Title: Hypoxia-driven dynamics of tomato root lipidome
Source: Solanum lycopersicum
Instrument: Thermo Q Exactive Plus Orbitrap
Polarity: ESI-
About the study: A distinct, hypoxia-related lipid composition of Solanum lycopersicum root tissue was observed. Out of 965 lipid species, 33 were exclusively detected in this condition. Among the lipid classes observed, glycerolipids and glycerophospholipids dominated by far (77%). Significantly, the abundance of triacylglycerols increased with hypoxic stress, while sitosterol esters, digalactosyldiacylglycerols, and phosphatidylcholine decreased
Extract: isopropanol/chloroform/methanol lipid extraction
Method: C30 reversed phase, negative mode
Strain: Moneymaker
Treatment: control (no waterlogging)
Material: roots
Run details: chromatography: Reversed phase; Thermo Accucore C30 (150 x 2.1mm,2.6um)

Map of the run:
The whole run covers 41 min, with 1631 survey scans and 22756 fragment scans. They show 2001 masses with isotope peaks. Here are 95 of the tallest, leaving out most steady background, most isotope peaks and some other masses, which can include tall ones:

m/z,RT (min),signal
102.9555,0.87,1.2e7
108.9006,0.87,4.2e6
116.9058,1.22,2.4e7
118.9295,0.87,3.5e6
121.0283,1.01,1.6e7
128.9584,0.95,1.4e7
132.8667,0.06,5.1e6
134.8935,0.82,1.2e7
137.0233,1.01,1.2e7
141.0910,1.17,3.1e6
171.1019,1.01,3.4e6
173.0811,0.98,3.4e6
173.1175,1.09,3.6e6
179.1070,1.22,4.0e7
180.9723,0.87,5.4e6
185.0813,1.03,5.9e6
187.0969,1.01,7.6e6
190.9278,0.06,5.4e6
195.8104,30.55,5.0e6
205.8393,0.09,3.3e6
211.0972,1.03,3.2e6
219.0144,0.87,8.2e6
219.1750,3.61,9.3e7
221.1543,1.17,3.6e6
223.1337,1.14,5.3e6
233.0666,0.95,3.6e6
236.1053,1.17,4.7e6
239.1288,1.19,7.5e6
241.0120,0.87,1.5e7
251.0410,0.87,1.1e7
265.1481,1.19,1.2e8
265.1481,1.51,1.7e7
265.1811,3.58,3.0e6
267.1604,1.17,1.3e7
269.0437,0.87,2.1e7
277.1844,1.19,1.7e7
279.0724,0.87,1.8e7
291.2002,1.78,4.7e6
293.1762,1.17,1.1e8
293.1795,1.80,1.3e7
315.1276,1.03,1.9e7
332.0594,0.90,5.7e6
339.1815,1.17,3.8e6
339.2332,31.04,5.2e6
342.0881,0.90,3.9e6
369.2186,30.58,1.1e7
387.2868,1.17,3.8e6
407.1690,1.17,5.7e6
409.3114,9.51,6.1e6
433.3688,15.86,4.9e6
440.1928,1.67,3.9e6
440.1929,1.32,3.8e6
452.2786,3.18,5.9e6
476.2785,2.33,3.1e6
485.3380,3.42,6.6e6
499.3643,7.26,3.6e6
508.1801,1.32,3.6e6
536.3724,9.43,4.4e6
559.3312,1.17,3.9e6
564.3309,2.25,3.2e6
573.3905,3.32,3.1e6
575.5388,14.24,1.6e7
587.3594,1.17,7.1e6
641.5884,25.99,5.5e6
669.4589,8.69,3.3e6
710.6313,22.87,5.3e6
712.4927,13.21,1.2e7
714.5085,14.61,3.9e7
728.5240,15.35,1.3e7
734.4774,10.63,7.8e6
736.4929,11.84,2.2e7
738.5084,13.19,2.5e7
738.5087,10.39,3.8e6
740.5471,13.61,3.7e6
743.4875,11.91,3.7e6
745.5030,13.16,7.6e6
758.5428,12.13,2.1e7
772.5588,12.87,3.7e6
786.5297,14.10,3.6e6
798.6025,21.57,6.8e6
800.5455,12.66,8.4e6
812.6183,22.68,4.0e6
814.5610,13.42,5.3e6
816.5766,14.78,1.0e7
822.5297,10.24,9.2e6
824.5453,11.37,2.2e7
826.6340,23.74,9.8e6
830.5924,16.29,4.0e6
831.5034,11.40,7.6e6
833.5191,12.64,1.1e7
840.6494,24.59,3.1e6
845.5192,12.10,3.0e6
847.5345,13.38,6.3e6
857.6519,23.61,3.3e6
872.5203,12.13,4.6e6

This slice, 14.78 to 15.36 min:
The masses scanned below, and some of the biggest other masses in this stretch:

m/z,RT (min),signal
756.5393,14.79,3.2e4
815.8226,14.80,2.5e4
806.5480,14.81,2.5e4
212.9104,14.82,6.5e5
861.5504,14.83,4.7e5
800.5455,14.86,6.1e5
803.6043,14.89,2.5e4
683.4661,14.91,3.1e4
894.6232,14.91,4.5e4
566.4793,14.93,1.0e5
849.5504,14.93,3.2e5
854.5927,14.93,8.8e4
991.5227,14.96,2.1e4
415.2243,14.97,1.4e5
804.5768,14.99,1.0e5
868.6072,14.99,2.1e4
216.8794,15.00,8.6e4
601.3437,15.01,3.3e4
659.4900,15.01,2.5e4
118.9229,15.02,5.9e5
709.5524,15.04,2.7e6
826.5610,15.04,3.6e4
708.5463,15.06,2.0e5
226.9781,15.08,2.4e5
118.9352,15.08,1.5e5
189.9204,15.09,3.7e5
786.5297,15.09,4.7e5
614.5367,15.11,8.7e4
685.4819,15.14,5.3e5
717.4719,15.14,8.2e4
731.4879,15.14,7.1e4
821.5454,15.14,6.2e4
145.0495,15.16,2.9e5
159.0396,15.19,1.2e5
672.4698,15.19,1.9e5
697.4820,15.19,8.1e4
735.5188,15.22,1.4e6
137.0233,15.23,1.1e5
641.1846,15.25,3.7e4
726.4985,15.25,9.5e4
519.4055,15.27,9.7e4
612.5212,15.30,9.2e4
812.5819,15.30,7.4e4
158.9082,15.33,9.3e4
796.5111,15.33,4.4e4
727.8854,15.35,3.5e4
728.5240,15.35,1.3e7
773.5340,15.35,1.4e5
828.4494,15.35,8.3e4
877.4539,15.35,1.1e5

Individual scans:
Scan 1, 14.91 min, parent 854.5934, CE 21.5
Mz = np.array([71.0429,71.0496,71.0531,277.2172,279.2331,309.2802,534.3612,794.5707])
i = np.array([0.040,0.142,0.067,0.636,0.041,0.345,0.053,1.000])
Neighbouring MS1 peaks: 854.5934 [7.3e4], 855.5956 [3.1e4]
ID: Lipid: PC 18:3_20:1 (C46H84NO8P, [M+HCOO]-). Double-bond positions are not determined.
Fragment ions: 71.0496: C4H7O- | 277.2172: C18H29O2- | 279.2331: C18H31O2- | 309.2802: C20H37O2- | 794.5707: C45H81NO8P- (loss of C2H4O2)

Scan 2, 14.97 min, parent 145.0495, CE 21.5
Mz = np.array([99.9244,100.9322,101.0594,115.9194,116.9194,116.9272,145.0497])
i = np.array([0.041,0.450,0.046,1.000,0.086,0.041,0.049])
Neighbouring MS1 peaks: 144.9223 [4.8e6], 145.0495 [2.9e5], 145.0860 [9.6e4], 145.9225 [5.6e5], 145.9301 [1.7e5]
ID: Likely inorganic or metal-containing ion. The spectrum may be mixed.

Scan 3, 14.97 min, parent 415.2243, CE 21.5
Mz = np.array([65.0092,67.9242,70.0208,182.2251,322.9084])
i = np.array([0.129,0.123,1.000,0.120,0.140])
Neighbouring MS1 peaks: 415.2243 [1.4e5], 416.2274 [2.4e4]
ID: Ion formula probably C23H31N2O5-. A better scan would help confirm this. Much of the strong signal is not assigned to this ion.

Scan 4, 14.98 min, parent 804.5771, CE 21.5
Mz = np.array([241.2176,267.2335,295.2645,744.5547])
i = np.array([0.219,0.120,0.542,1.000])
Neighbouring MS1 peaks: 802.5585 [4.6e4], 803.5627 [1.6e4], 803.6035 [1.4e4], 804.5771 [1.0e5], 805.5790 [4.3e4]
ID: Lipid: PC 15:0_19:1 (C42H82NO8P, [M+HCOO]-). Double-bond positions are not determined.
Fragment ions: 241.2176: C15H29O2- | 267.2335: C17H31O2- | 295.2645: C19H35O2- | 744.5547: C41H79NO8P- (loss of C2H4O2)

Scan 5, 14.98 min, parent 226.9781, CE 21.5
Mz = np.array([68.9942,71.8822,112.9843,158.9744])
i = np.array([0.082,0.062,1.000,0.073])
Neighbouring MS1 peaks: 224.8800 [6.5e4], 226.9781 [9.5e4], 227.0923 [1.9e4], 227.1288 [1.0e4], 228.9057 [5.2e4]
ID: Likely inorganic or metal-containing ion. A better scan would help confirm this.

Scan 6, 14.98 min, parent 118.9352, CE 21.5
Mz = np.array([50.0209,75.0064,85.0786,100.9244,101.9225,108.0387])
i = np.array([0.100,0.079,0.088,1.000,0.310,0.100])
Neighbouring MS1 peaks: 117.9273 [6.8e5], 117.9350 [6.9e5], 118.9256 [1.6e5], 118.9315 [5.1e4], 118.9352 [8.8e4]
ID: Likely inorganic or metal-containing ion. The spectrum may be mixed.

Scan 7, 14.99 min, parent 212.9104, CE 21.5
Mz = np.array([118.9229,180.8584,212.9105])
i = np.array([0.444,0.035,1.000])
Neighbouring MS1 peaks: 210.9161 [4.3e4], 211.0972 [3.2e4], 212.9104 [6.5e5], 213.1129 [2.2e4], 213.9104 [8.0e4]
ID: Likely inorganic or metal-containing ion.

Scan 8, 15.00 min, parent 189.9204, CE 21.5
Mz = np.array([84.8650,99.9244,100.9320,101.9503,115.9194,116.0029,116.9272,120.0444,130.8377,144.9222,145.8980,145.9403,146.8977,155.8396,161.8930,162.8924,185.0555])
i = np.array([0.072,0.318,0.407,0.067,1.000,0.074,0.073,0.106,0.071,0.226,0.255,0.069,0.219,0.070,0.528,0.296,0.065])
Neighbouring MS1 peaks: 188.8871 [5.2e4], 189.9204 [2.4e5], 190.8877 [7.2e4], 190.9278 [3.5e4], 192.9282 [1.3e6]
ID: Likely inorganic or metal-containing ion.

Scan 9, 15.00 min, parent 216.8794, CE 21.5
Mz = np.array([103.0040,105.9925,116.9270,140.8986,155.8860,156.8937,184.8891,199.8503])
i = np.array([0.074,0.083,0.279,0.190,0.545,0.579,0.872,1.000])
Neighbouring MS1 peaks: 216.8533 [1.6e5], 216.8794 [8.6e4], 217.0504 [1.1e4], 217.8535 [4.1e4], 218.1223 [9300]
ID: Likely inorganic or metal-containing ion. The spectrum may be mixed.

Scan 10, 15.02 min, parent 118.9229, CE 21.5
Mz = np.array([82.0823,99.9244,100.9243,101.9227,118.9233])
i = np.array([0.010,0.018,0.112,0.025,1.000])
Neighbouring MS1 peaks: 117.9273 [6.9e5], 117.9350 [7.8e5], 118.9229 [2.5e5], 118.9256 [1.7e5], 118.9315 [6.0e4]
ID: Likely inorganic or metal-containing ion. The spectrum may be mixed.

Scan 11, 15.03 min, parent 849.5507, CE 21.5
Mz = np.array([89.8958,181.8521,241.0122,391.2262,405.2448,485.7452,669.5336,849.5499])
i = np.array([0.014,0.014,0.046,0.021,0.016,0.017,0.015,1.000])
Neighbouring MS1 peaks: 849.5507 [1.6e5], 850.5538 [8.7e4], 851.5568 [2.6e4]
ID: Likely the lipid PI 35:1 (C44H83O13P, [M-H]-).

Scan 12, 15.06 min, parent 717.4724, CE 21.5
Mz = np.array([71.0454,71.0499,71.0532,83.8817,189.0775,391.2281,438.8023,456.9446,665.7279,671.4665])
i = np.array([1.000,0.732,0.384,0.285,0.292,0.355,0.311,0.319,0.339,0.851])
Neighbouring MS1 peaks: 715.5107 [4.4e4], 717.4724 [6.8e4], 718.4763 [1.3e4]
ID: Ion formula probably C38H70O10P-. Much of the strong signal is not assigned to this ion.

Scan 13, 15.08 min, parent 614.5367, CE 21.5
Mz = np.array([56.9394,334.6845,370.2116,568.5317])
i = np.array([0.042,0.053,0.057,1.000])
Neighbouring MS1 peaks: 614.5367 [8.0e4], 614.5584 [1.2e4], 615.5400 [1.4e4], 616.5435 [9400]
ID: Composition C36H72NO6-; not identified further. Likely class: Sphingolipids.
Fragment ions: 568.5317: C35H70NO4- (loss of CH2O2)

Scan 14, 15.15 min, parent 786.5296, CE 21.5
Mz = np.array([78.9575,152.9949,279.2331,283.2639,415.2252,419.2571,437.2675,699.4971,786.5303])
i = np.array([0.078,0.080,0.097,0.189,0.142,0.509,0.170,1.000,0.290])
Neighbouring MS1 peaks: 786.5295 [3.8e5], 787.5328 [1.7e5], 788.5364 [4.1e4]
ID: Composition C42H77NO10P-; not identified further. Likely class: Glycerophospholipids.
Fragment ions: 152.9949: C3H6O5P- | 279.2331: C18H31O2- | 283.2639: C18H35O2- | 415.2252: C21H36O6P- | 419.2571: C21H40O6P- | 437.2675: C21H42O7P- | 699.4971: C39H72O8P- (loss of C3H5NO2) | 786.5303: precursor

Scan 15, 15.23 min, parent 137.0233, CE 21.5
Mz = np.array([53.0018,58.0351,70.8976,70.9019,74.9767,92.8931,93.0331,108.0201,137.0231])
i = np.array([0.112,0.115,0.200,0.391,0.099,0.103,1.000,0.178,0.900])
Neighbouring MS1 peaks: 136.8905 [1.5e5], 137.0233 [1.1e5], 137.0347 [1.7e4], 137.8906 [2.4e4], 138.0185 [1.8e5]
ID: Precursor loses CO2 to 93.0331. Formula: undetermined. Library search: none. The spectrum may be mixed.

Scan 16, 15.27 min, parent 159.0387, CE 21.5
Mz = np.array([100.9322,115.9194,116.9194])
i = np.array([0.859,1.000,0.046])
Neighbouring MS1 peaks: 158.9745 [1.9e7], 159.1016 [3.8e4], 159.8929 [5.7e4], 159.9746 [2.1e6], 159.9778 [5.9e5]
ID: Likely inorganic or metal-containing ion. The spectrum may be mixed.

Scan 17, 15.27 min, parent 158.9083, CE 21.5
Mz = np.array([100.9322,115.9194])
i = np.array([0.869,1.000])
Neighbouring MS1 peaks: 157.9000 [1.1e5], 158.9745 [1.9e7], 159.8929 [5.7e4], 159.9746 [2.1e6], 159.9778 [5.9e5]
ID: Likely inorganic or metal-containing ion. The spectrum may be mixed.

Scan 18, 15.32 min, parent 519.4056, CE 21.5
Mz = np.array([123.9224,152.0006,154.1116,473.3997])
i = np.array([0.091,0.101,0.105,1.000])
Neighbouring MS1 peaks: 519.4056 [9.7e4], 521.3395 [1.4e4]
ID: Composition C32H55O5-; not identified further.
Fragment ions: 473.3997: C31H53O3- (loss of CH2O2)

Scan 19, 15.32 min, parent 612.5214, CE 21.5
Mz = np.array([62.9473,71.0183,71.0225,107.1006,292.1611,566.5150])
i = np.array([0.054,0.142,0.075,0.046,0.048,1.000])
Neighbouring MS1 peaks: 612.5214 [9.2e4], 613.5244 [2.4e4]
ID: Ion formula probably C36H70NO6-.
Fragment ions: 566.5150: C35H68NO4- (loss of CH2O2)

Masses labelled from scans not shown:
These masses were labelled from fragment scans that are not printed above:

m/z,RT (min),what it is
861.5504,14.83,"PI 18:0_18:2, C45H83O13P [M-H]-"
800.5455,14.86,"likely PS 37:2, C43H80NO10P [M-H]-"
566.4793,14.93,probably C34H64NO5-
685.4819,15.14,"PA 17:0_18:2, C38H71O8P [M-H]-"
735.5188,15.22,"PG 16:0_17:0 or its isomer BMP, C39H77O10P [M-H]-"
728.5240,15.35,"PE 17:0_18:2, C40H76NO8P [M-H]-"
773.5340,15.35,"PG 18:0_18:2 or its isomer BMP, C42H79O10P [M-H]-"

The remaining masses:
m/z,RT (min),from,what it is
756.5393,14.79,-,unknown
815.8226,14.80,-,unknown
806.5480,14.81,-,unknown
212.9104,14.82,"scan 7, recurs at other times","probably an inorganic or metal-containing ion (perhaps background, or a peak's tail)"
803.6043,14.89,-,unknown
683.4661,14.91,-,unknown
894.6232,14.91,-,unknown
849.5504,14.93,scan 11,"likely PI 35:1, C44H83O13P [M-H]-"
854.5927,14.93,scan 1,"PC 18:3_20:1, C46H84NO8P [M+HCOO]-"
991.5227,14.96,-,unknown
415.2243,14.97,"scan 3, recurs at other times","tentatively C23H31N2O5- (the spectrum may be mixed) (perhaps background, or a peak's tail)"
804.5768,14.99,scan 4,"PC 15:0_19:1, C42H82NO8P [M+HCOO]-"
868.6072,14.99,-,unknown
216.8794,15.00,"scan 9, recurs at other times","probably an inorganic or metal-containing ion (perhaps background, or a peak's tail)"
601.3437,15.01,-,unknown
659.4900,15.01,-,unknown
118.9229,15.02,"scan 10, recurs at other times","probably an inorganic or metal-containing ion (perhaps background, or a peak's tail)"
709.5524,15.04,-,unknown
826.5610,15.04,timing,probably [M-H+HCOONa]- of the molecule that gives 804.5768 (PC 15:0_19:1)
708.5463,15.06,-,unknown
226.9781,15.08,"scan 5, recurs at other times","probably an inorganic or metal-containing ion (perhaps background, or a peak's tail)"
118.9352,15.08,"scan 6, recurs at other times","probably an inorganic or metal-containing ion (perhaps background, or a peak's tail)"
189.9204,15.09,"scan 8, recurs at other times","probably an inorganic or metal-containing ion (perhaps background, or a peak's tail)"
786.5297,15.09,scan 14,C42H77NO10P-
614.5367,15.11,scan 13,C36H72NO6-
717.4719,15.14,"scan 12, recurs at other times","tentatively C38H70O10P- (the spectrum may be mixed) (perhaps background, or a peak's tail)"
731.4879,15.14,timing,probably [M+HCOO]- of the molecule that gives 685.4819 (PA 17:0_18:2)
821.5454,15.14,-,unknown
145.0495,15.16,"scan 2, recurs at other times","probably an inorganic or metal-containing ion (perhaps background, or a peak's tail)"
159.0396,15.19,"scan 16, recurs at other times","probably an inorganic or metal-containing ion (perhaps background, or a peak's tail)"
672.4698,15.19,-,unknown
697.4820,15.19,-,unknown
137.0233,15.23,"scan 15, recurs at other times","unknown (perhaps background, or a peak's tail)"
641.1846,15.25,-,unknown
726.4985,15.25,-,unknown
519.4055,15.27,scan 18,C32H55O5-
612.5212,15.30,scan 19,tentatively C36H70NO6-
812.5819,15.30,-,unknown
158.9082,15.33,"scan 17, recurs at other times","probably an inorganic or metal-containing ion (perhaps background, or a peak's tail)"
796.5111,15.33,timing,probably [M-H+HCOONa]- of the molecule that gives 728.5240 (PE 17:0_18:2)
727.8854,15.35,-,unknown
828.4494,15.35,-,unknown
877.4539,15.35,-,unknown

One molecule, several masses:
- At 14.99 min, 2 masses probably come from one molecule, PC 15:0_19:1 (C42H82NO8P): 804.5768 [M+HCOO]- and 826.5610 [M-H+HCOONa]-.
- At 15.14 min, 2 masses probably come from one molecule, PA 17:0_18:2 (C38H71O8P): 685.4819 [M-H]- and 731.4879 [M+HCOO]-.
- At 15.35 min, 2 masses probably come from one molecule, PE 17:0_18:2 (C40H76NO8P): 728.5240 [M-H]- and 796.5111 [M-H+HCOONa]-.